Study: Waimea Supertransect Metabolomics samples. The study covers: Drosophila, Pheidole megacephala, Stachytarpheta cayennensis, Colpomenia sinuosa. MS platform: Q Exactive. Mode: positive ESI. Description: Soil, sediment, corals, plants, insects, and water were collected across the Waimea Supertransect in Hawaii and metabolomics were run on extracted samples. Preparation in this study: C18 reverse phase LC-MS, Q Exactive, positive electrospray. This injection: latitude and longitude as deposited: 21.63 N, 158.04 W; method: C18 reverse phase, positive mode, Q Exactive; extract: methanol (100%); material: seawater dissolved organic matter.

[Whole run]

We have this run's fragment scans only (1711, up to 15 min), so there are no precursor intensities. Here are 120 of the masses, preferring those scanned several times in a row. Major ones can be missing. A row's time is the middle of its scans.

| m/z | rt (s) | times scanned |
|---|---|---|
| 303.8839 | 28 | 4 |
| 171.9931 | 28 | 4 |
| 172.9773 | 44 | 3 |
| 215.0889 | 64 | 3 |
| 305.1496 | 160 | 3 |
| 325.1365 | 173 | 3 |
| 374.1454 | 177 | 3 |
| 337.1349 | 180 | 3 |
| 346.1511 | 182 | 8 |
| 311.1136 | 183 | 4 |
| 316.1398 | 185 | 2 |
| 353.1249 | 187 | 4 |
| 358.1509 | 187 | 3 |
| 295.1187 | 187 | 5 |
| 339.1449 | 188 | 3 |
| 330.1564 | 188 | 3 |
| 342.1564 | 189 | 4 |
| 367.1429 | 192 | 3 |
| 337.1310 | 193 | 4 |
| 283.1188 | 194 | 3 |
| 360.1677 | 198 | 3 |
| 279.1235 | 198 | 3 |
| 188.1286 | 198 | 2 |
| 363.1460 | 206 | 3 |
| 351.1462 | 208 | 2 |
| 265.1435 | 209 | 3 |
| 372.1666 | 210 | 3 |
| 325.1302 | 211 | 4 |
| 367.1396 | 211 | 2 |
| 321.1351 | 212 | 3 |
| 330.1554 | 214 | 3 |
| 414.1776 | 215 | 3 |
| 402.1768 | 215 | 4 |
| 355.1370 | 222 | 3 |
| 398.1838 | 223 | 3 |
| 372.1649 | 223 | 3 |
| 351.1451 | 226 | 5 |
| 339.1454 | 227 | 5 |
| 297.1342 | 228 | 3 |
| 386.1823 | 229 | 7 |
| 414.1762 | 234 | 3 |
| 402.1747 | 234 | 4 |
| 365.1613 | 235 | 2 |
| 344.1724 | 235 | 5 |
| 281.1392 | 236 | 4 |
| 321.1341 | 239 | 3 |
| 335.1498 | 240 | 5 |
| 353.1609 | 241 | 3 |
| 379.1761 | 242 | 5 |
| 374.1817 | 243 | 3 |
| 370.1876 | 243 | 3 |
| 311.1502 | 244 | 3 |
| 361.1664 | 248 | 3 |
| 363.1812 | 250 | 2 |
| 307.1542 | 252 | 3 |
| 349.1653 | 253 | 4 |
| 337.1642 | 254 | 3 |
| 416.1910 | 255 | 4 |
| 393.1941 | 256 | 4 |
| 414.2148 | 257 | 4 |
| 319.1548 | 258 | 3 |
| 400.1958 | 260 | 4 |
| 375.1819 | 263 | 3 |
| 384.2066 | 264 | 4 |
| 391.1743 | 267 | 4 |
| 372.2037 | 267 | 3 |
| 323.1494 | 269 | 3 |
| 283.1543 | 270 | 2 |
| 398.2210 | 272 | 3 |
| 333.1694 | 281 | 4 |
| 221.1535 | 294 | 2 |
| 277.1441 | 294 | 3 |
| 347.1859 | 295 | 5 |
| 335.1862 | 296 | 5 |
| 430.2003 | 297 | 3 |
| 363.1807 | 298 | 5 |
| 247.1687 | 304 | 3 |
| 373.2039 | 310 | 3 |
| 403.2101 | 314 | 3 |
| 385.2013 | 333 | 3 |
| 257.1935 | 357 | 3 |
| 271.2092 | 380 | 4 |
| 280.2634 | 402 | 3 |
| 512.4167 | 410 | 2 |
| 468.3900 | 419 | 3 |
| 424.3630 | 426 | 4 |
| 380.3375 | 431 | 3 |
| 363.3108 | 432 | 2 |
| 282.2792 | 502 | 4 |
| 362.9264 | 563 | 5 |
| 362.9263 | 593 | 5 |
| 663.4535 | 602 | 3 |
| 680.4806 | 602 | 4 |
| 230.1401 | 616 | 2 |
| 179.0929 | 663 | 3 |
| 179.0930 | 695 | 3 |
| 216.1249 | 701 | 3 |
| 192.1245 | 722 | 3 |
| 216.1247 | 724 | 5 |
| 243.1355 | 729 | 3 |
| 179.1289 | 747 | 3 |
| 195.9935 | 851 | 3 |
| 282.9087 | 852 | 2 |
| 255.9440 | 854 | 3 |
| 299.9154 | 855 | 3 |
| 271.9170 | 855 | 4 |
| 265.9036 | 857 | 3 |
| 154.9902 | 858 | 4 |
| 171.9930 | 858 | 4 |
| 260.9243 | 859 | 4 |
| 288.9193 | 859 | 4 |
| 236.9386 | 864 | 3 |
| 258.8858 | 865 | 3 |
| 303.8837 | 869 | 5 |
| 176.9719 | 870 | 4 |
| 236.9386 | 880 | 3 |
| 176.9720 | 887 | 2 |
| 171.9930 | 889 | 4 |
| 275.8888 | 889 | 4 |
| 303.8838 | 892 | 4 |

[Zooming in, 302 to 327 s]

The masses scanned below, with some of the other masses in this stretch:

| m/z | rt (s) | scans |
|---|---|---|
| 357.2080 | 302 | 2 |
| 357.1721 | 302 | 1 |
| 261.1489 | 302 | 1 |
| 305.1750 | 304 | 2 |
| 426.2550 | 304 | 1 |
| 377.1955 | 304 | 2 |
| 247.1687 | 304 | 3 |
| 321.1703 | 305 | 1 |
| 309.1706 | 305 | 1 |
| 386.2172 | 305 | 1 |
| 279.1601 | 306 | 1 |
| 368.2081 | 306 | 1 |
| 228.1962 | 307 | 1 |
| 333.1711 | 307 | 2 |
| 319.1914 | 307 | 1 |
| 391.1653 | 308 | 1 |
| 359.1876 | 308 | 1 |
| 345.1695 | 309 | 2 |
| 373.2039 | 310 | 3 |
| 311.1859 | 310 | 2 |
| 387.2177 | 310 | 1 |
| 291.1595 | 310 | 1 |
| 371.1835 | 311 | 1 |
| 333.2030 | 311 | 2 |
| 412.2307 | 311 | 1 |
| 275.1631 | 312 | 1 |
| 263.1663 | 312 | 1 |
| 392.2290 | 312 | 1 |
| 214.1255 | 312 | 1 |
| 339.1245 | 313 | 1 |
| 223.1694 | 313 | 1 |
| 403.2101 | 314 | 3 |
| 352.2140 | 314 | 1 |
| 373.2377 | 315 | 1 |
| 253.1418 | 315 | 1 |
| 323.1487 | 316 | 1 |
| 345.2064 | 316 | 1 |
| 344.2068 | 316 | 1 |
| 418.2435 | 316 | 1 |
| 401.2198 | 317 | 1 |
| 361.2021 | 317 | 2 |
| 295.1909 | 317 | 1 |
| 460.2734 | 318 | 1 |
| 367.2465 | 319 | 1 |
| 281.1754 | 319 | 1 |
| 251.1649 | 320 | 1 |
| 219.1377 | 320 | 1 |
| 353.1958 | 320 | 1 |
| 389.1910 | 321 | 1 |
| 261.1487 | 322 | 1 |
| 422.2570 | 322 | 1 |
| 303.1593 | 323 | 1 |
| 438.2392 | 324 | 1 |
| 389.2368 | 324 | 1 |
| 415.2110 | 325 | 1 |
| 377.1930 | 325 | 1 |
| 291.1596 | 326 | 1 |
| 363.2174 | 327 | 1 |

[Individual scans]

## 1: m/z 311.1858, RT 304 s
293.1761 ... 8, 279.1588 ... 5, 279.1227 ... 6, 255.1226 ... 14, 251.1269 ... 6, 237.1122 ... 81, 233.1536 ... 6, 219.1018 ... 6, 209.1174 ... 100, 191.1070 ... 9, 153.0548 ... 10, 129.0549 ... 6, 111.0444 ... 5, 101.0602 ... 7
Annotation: Best ion formula, uncertain: C17H27O5+. (p = 0.83).
Assigned peaks:
101.0602 C5H9O2+
111.0444 C6H7O2+
129.0549 C6H9O3+
153.0548 C8H9O3+
191.1070 C12H15O2+
209.1174 C12H17O3+
233.1536 C15H21O2+ (C2H6O3 lost)
237.1122 C13H17O4+ (C4H10O lost)
255.1226 C13H19O5+ (C4H8 lost)
279.1588 C16H23O4+ (CH4O lost)
293.1761 C17H25O4+ (H2O lost)

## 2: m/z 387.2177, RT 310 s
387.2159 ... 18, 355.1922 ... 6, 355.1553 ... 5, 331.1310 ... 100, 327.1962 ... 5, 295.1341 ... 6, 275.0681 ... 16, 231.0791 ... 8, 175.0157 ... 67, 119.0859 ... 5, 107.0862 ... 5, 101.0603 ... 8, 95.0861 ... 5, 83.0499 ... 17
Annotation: Best ion formula, uncertain: C23H31O5+. Some main peaks are unassigned, so the spectrum may be mixed.

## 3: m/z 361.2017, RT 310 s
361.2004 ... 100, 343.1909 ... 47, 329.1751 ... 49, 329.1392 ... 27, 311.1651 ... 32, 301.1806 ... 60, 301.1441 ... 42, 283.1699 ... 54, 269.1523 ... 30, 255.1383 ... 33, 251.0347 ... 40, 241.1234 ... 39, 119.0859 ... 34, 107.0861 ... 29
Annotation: Composition C21H29O5+; not identified further. (p = 0.99).
Assigned peaks:
107.0861 C8H11+
119.0859 C9H11+
241.1234 C16H17O2+
255.1383 C17H19O2+
283.1699 C19H23O2+ (C2H6O3 lost)
301.1441 C18H21O4+ (C3H8O lost)
301.1806 C19H25O3+ (C2H4O2 lost)
311.1651 C20H23O3+
329.1751 C20H25O4+ (CH4O lost)
343.1909 C21H27O4+ (H2O lost)
361.2004 precursor

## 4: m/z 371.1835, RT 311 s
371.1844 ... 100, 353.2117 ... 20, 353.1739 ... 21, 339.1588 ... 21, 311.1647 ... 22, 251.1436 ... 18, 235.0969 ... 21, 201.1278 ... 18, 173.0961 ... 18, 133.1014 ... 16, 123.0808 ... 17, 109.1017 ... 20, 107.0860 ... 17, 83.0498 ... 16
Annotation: Best ion formula, uncertain: C22H27O5+. A better scan would help confirm this. (p = 0.80).
Assigned peaks:
83.0498 C5H7O+
107.0860 C8H11+
109.1017 C8H13+
123.0808 C8H11O+
133.1014 C10H13+
173.0961 C12H13O+
201.1278 C14H17O+
235.0969 C13H15O4+
251.1436 C18H19O+
311.1647 C20H23O3+ (C2H4O2 lost)
339.1588 C21H23O4+ (CH4O lost)
371.1844 precursor

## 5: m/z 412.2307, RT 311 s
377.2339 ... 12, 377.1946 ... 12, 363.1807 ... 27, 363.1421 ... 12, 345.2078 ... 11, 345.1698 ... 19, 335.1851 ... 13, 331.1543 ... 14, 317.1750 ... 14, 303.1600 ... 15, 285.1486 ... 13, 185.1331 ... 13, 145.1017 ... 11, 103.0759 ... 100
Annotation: Likely formula C21H30O7 ([M+NH4]+, ion C21H34NO7+). A better scan would help confirm this. (p = 0.78).
Assigned peaks:
103.0759 C5H11O2+
145.1017 C11H13+
185.1331 C14H17+
285.1486 C18H21O3+
303.1600 C18H23O4+
317.1750 C19H25O4+
331.1543 C19H23O5+
335.1851 C19H27O5+ (C2H7NO2 lost)
345.1698 C20H25O5+
363.1807 C20H27O6+

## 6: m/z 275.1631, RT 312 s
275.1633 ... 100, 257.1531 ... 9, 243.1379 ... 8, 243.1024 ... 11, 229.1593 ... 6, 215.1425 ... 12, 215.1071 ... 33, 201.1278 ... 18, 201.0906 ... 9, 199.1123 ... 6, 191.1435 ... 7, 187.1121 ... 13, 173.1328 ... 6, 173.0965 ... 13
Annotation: Mass differences fit H2O to 257.1531, CH4O to 243.1379, CH2O2 to 229.1593, C2H4O2 to 215.1425. Ranked ion formulas (unconfirmed): C17H23O3+ 0.82. Under C17H23O3+: fragments: 243.1379 C16H19O2+, 229.1593 C16H21O+, 215.1071 C14H15O2+, 201.1278 C14H17O+, 199.1123 C14H15O+, 191.1435 C13H19O+, 187.1121 C13H15O+, 173.1328 C13H17+, 173.0965 C12H13O+. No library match.

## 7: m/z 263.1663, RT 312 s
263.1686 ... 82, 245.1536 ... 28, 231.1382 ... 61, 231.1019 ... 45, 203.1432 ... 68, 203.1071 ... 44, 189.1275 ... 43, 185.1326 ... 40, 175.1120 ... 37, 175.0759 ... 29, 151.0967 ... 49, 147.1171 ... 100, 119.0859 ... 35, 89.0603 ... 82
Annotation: By mass alone: 147.1171 C11H15+, 119.0859 C9H11+, 89.0603 C4H9O2+. Formula: undetermined. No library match.

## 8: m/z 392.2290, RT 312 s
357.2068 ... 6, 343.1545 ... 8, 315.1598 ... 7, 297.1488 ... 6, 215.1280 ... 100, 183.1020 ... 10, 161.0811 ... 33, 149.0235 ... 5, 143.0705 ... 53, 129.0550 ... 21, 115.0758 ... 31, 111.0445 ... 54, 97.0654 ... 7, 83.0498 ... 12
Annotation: Likely formula C18H30O8 ([M+NH4]+, ion C18H34NO8+). (p = 0.97).
Assigned peaks:
83.0498 C5H7O+
97.0654 C6H9O+
111.0445 C6H7O2+
115.0758 C6H11O2+
129.0550 C6H9O3+
143.0705 C7H11O3+
149.0235 C8H5O3+
161.0811 C7H13O4+
183.1020 C10H15O3+
215.1280 C11H19O4+
Ranked candidates for C18H30O8 [M+NH4]+:
COC(=O)CCCCC(=O)OCCCCOC(=O)CCCCC(=O)OC: 31%
none of these: 69%

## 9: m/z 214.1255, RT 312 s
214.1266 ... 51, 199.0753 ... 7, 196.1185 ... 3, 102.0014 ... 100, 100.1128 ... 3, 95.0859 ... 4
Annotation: Best structure, with high confidence: Octhilinone, CCCCCCCCn1sccc1=O (C11H19NOS, [M+H]+). (p = 0.94).
Assigned peaks:
95.0859 C7H11+
102.0014 C3H4NOS+
214.1266 precursor
Ranked candidates for C11H19NOS [M+H]+:
Octhilinone, CCCCCCCCn1sccc1=O: 94%
none of these: 6%

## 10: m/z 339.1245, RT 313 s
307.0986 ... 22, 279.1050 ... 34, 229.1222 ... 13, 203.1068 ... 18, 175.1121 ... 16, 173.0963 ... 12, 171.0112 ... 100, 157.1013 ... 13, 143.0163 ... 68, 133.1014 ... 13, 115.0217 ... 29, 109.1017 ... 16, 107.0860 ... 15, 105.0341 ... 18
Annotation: Best ion formula, uncertain: C20H19O5+. A better scan would help confirm this.

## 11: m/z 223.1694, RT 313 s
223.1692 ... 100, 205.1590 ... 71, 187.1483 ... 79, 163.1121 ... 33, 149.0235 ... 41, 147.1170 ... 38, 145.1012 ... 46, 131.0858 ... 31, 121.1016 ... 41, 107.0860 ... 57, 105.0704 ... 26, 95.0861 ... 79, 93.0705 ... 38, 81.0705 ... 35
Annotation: Likely formula C14H22O2 ([M+H]+, ion C14H23O2+). (p = 0.75).
Assigned peaks:
81.0705 C6H9+
93.0705 C7H9+
95.0861 C7H11+
105.0704 C8H9+
107.0860 C8H11+
121.1016 C9H13+
145.1012 C11H13+
147.1170 C11H15+ (C3H8O2 lost)
163.1121 C11H15O+ (C3H8O lost)
187.1483 C14H19+ (2 H2O lost)
205.1590 C14H21O+ (H2O lost)
223.1692 precursor

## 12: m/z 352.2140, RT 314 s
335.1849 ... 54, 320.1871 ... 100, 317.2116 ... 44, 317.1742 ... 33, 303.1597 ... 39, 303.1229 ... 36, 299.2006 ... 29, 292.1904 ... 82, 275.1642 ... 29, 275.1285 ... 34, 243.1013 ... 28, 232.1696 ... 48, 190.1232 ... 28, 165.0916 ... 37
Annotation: Best ion formula, uncertain: C19H30NO5+. This ion alone may not settle the call. (p = 0.59).
Assigned peaks:
165.0916 C10H13O2+
190.1232 C12H16NO+
232.1696 C15H22NO+
275.1285 C16H19O4+
275.1642 C17H23O3+ (C2H7NO2 lost)
292.1904 C17H26NO3+ (C2H4O2 lost)
303.1597 C18H23O4+
317.1742 C19H25O4+ (H2O + NH3 lost)
320.1871 C18H26NO4+ (CH4O lost)
335.1849 C19H27O5+ (NH3 lost)

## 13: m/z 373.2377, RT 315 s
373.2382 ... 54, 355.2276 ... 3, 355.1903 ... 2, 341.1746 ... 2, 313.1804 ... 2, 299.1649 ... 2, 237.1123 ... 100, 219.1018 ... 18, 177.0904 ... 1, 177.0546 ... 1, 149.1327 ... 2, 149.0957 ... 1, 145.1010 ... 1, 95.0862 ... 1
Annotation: Best ion formula, uncertain: C23H33O4+. (p = 0.78).
Assigned peaks:
219.1018 C13H15O3+
237.1123 C13H17O4+
373.2382 precursor

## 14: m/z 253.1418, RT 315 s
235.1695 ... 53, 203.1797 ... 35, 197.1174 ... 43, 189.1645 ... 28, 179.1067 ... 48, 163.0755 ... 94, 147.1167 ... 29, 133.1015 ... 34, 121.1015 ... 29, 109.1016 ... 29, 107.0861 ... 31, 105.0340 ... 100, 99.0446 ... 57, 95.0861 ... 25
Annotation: Likely formula C14H20O4 ([M+H]+, ion C14H21O4+). A better scan would help confirm this. (p = 0.76).
Assigned peaks:
95.0861 C7H11+
99.0446 C5H7O2+
105.0340 C7H5O+
107.0861 C8H11+
109.1016 C8H13+
121.1015 C9H13+
133.1015 C10H13+
147.1167 C11H15+
163.0755 C10H11O2+ (C4H10O2 lost)
179.1067 C11H15O2+ (C3H6O2 lost)
197.1174 C11H17O3+ (C3H4O lost)

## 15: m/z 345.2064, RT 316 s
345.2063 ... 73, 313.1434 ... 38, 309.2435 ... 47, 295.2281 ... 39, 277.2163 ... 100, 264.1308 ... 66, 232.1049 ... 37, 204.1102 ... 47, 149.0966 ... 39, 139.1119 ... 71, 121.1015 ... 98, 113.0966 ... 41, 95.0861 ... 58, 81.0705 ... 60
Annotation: Composition C21H29O4+; not identified further. (p = 1.00).
Assigned peaks:
81.0705 C6H9+
95.0861 C7H11+
113.0966 C7H13O+
121.1015 C9H13+
139.1119 C9H15O+
149.0966 C10H13O+
345.2063 precursor

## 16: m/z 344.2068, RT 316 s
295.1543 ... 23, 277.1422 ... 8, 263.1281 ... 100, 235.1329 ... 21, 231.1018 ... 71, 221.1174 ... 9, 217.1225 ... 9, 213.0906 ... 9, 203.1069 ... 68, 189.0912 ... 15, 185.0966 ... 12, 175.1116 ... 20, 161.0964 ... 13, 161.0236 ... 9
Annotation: Likely formula C17H26O6 ([M+NH4]+, ion C17H30NO6+). (p = 0.96).
Assigned peaks:
161.0236 C9H5O3+
161.0964 C11H13O+
175.1116 C12H15O+
185.0966 C13H13O+
189.0912 C12H13O2+
217.1225 C14H17O2+
231.1018 C14H15O3+
235.1329 C14H19O3+
263.1281 C15H19O4+
295.1543 C16H23O5+

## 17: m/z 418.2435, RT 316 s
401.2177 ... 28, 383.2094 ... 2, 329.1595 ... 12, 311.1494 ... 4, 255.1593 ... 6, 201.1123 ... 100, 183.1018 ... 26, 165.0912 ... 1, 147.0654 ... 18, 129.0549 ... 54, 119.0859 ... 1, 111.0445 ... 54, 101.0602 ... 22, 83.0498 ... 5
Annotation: Level 3: C20H32O8 | [M+NH4]+ | (AA-BD)2 cylic or isomer | O=C1CCCCC(=O)OCCCCOC(=O)CCCCC(=O)OCCCCO1.
Assigned peaks:
83.0498 C5H7O+
101.0602 C5H9O2+
111.0445 C6H7O2+
129.0549 C6H9O3+
147.0654 C6H11O4+
183.1018 C10H15O3+
201.1123 C10H17O4+
255.1593 C14H23O4+
401.2177 C20H33O8+ (NH3 lost)

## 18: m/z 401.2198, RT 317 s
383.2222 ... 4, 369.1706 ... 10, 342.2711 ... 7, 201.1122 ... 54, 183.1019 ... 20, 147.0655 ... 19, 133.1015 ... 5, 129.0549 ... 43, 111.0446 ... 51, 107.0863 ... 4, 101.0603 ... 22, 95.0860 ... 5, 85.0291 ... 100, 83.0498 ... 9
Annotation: Elutes with scan 17, and together they fit one molecule, C20H32O8, as [M+NH4]+ there and [M+H]+ here. That would make the ion C20H33O8+.
Assigned peaks:
83.0498 C5H7O+
85.0291 C4H5O2+
95.0860 C7H11+
101.0603 C5H9O2+
107.0863 C8H11+
111.0446 C6H7O2+
129.0549 C6H9O3+
133.1015 C10H13+
147.0655 C6H11O4+
183.1019 C10H15O3+
201.1122 C10H17O4+

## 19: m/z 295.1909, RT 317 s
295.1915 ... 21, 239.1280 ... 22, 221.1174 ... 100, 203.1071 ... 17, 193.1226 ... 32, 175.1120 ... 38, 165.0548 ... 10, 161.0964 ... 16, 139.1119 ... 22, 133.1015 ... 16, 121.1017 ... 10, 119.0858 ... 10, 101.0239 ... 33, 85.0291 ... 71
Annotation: Likely formula C17H26O4 ([M+H]+, ion C17H27O4+). (p = 0.85).
Assigned peaks:
85.0291 C4H5O2+
101.0239 C4H5O3+
119.0858 C9H11+
121.1017 C9H13+
133.1015 C10H13+
139.1119 C9H15O+
161.0964 C11H13O+
165.0548 C9H9O3+
175.1120 C12H15O+
193.1226 C12H17O2+
221.1174 C13H17O3+ (C4H10O lost)
239.1280 C13H19O4+ (C4H8 lost)
295.1915 precursor

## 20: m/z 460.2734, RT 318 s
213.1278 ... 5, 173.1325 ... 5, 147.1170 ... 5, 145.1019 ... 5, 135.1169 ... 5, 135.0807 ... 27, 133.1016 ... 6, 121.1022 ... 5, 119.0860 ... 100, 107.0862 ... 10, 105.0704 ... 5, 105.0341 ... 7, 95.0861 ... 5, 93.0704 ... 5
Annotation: Ranked ion formulas (unconfirmed): C23H42NO6S+ 0.51. Under C23H42NO6S+: peaks explained: 213.1278 C15H17O+, 173.1325 C13H17+, 147.1170 C11H15+, 145.1019 C11H13+, 135.1169 C10H15+, 135.0807 C9H11O+, 133.1016 C10H13+, 121.1022 C9H13+, 119.0860 C9H11+, 107.0862 C8H11+, 105.0704 C8H9+, 105.0341 C7H5O+, 95.0861 C7H11+, 93.0704 C7H9+. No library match.

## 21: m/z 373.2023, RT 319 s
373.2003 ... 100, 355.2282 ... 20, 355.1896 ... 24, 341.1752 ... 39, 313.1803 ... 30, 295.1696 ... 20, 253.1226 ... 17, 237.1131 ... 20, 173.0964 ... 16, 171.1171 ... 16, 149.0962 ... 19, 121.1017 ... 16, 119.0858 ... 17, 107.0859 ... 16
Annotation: Composition C22H29O5+; not identified further. (p = 1.00).
Assigned peaks:
107.0859 C8H11+
119.0858 C9H11+
121.1017 C9H13+
149.0962 C10H13O+
171.1171 C13H15+
173.0964 C12H13O+
237.1131 C13H17O4+
253.1226 C17H17O2+
295.1696 C20H23O2+ (C2H6O3 lost)
313.1803 C20H25O3+ (C2H4O2 lost)
341.1752 C21H25O4+ (CH4O lost)
373.2003 precursor

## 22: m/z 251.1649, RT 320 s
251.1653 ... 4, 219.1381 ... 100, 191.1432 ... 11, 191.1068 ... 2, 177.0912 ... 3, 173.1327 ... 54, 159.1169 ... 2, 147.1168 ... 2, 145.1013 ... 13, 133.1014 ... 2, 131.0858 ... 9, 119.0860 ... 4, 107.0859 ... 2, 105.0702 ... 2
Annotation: Level 3: related to the [M+H]+ ion of Methyl jasmonate, CCC=CCC1C(=O)CCC1CC(=O)OC, with +C2H2 (+26.0157 Da). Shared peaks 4, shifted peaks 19. So [M+H]+ of C15H22O3. Treat the relationship as a lead only.
Assigned peaks:
105.0702 C8H9+
107.0859 C8H11+
119.0860 C9H11+
131.0858 C10H11+
133.1014 C10H13+
145.1013 C11H13+
147.1168 C11H15+
159.1169 C12H15+ (C3H8O3 lost)
173.1327 C13H17+ (C2H6O3 lost)
177.0912 C11H13O2+ (C4H10O lost)
191.1068 C12H15O2+ (C3H8O lost)
191.1432 C13H19O+ (C2H4O2 lost)
219.1381 C14H19O2+ (CH4O lost)
251.1653 precursor

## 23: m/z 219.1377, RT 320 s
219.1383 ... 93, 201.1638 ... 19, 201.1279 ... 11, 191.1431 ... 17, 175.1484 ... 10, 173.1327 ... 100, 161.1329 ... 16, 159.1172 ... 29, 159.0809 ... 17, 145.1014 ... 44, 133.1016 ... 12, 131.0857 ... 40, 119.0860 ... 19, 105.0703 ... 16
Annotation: Composition C14H19O2+; not identified further. (p = 1.00).
Assigned peaks:
105.0703 C8H9+
119.0860 C9H11+
131.0857 C10H11+ (C4H8O2 lost)
133.1016 C10H13+ (C4H6O2 lost)
145.1014 C11H13+ (C3H6O2 lost)
159.0809 C11H11O+ (C3H8O lost)
159.1172 C12H15+ (C2H4O2 lost)
161.1329 C12H17+ (C2H2O2 lost)
173.1327 C13H17+ (CH2O2 lost)
175.1484 C13H19+ (CO2 lost)
191.1431 C13H19O+ (CO lost)
201.1279 C14H17O+ (H2O lost)
219.1383 precursor

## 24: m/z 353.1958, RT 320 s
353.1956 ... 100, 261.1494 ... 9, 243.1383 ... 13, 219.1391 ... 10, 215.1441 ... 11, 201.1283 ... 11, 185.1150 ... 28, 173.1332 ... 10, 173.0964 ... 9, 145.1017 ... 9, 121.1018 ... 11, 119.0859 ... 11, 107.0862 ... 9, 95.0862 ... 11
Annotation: Likely formula C19H28O6 ([M+H]+, ion C19H29O6+). A better scan would help confirm this. (p = 0.82).
Assigned peaks:
95.0862 C7H11+
107.0862 C8H11+
119.0859 C9H11+
121.1018 C9H13+
145.1017 C11H13+
173.0964 C12H13O+
173.1332 C13H17+
201.1283 C14H17O+
215.1441 C15H19O+
219.1391 C14H19O2+
243.1383 C16H19O2+
261.1494 C16H21O3+ (C3H8O3 lost)
353.1956 precursor

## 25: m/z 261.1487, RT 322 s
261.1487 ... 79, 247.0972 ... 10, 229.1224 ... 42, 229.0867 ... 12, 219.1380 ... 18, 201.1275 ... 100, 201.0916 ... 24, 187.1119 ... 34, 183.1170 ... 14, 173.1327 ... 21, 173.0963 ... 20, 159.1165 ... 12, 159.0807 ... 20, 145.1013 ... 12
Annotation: Level 3: related to the [M+H-2H2O]+ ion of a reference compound, C=C1C(=O)OC2C1CCC(C)C(CCC(=O)O)C2(C)O, with +CH2 (+14.0157 Da). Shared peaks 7, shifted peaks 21. That gives C16H21O3+. The link is tentative.
Assigned peaks:
145.1013 C11H13+
159.0807 C11H11O+
159.1165 C12H15+
173.0963 C12H13O+ (C4H8O2 lost)
173.1327 C13H17+ (C3H4O3 lost)
183.1170 C14H15+ (C2H6O3 lost)
187.1119 C13H15O+ (C3H6O2 lost)
201.0916 C13H13O2+ (C3H8O lost)
201.1275 C14H17O+ (C2H4O2 lost)
219.1380 C14H19O2+ (C2H2O lost)
229.1224 C15H17O2+ (CH4O lost)
261.1487 precursor

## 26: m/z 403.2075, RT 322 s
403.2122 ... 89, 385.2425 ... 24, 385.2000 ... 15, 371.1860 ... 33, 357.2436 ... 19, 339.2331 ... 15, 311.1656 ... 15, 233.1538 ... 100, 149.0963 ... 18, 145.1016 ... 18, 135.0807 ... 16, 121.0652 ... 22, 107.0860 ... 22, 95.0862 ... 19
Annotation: Likely formula C21H32O6 ([M+Na]+, ion C21H32NaO6+). (p = 0.81).
Assigned peaks:
95.0862 C7H11+
107.0860 C8H11+
121.0652 C8H9O+
135.0807 C9H11O+
145.1016 C11H13+
149.0963 C10H13O+
233.1538 C15H21O2+
311.1656 C20H23O3+
371.1860 C20H28NaO5+ (CH4O lost)
385.2000 C21H30NaO5+ (H2O lost)
403.2122 precursor

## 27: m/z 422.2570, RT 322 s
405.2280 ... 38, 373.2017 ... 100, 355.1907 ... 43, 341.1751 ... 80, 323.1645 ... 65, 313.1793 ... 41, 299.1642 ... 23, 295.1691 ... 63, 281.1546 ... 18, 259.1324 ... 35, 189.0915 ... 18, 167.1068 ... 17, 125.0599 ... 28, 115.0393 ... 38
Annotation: By mass alone: 115.0393 C5H7O3+. Formula: undetermined. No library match.

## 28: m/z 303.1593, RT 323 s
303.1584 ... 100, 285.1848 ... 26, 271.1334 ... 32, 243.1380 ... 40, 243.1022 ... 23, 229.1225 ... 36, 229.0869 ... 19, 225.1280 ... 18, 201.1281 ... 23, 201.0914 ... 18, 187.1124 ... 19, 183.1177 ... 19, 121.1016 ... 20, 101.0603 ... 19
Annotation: Composition C18H23O4+; not identified further. (p = 0.99).
Assigned peaks:
101.0603 C5H9O2+
121.1016 C9H13+
183.1177 C14H15+
187.1124 C13H15O+
201.0914 C13H13O2+
201.1281 C14H17O+
225.1280 C16H17O+ (C2H6O3 lost)
229.0869 C14H13O3+ (C4H10O lost)
229.1225 C15H17O2+ (C3H6O2 lost)
243.1022 C15H15O3+ (C3H8O lost)
243.1380 C16H19O2+ (C2H4O2 lost)
271.1334 C17H19O3+ (CH4O lost)
303.1584 precursor

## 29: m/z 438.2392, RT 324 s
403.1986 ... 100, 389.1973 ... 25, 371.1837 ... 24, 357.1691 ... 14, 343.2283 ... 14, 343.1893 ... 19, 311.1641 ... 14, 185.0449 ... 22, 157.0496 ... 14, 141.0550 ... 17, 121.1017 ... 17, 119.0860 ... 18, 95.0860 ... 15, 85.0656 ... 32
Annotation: By mass alone: 121.1017 C9H13+, 119.0860 C9H11+, 95.0860 C7H11+, 85.0656 C5H9O+. Formula: undetermined. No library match.

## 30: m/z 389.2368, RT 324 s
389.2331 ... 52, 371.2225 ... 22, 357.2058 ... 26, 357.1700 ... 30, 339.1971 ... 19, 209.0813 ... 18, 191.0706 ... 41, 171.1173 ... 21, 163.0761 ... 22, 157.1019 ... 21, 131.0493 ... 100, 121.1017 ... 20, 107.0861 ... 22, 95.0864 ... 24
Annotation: By mass alone: 171.1173 C13H15+, 157.1019 C12H13+, 121.1017 C9H13+, 107.0861 C8H11+, 95.0864 C7H11+. Formula: undetermined. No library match.

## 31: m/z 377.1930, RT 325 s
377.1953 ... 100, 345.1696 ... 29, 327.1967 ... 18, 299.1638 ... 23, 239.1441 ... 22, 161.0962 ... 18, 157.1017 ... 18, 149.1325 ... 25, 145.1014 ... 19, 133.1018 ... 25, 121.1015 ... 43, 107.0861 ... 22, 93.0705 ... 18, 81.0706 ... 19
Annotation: Best ion formula, uncertain: C19H30NaO6+. (p = 0.63).
Assigned peaks:
81.0706 C6H9+
93.0705 C7H9+
107.0861 C8H11+
121.1015 C9H13+
133.1018 C10H13+
145.1014 C11H13+
149.1325 C11H17+
157.1017 C12H13+
161.0962 C11H13O+
239.1441 C17H19O+
345.1696 C18H26NaO5+ (CH4O lost)
377.1953 precursor

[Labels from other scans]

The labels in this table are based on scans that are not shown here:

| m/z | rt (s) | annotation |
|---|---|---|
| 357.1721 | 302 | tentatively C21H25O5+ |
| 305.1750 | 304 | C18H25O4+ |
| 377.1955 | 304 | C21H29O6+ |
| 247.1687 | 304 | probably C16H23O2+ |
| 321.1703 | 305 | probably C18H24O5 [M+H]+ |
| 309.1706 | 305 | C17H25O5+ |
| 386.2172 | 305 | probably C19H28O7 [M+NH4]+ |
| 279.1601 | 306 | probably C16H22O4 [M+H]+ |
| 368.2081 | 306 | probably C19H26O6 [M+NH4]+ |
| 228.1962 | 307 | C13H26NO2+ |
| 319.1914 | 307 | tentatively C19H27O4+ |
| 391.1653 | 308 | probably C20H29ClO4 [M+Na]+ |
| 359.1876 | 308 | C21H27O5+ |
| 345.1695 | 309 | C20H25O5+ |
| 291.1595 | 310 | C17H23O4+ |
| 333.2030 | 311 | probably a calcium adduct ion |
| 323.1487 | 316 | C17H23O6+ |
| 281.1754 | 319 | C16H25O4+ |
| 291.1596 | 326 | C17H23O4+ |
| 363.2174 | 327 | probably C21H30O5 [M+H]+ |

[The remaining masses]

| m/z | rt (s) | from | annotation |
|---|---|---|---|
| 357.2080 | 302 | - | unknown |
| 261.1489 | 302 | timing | probably [M+H-H2O]+ of the molecule that gives 279.1601 (C16H22O4) |
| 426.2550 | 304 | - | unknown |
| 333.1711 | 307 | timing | probably [M+H-2H2O]+ of the molecule that gives 386.2172 (C19H28O7) |
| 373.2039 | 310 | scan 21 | C22H29O5+ |
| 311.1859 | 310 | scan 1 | tentatively C17H27O5+ |
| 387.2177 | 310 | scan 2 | tentatively C23H31O5+ (the spectrum may be mixed) |
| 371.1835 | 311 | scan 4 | tentatively C22H27O5+ |
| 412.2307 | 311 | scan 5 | probably C21H30O7 [M+NH4]+ |
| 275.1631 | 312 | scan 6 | unknown |
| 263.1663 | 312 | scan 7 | unknown |
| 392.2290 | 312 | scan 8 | probably C18H30O8 [M+NH4]+ |
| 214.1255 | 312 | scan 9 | Octhilinone, C11H19NOS [M+H]+, usually a lab contaminant |
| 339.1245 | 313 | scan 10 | tentatively C20H19O5+ |
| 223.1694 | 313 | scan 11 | probably C14H22O2 [M+H]+ |
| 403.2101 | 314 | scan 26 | probably C21H32O6 [M+Na]+ |
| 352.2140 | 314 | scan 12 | tentatively C19H30NO5+ |
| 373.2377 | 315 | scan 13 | tentatively C23H33O4+ |
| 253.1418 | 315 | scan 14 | probably C14H20O4 [M+H]+ |
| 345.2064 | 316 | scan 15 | C21H29O4+ |
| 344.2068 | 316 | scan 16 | probably C17H26O6 [M+NH4]+ |
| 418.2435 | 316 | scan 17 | tentatively (AA-BD)2 cylic or an isomer, C20H32O8 [M+NH4]+, usually a lab contaminant |
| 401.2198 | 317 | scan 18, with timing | probably [M+H]+ of the molecule that gives 418.2435 (tentatively (AA-BD)2 cylic or an isomer), usually a lab contaminant |
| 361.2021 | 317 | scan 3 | C21H29O5+ |
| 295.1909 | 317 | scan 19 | probably C17H26O4 [M+H]+ |
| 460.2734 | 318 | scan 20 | unknown |
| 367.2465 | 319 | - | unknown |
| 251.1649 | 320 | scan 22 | probably C15H22O3 [M+H]+ |
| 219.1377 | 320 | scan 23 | C14H19O2+ |
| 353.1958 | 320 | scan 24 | probably C19H28O6 [M+H]+ |
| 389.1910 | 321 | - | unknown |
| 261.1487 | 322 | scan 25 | C16H21O3+ |
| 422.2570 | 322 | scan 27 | unknown |
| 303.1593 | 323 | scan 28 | C18H23O4+ |
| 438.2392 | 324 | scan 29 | unknown |
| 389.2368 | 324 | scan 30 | unknown |
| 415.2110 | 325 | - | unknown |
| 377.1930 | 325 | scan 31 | tentatively C19H30NaO6+ |

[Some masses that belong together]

- At 305 s, 2 masses probably come from one molecule, C19H28O7: 386.2172 [M+NH4]+ and 333.1711 [M+H-2H2O]+.
- At 306 s, 2 masses probably come from one molecule, C16H22O4: 279.1601 [M+H]+ and 261.1489 [M+H-H2O]+.
- At 316 s, 2 masses probably come from one molecule, tentatively (AA-BD)2 cylic or an isomer (C20H32O8), usually a lab contaminant: 418.2435 [M+NH4]+ and 401.2198 [M+H]+.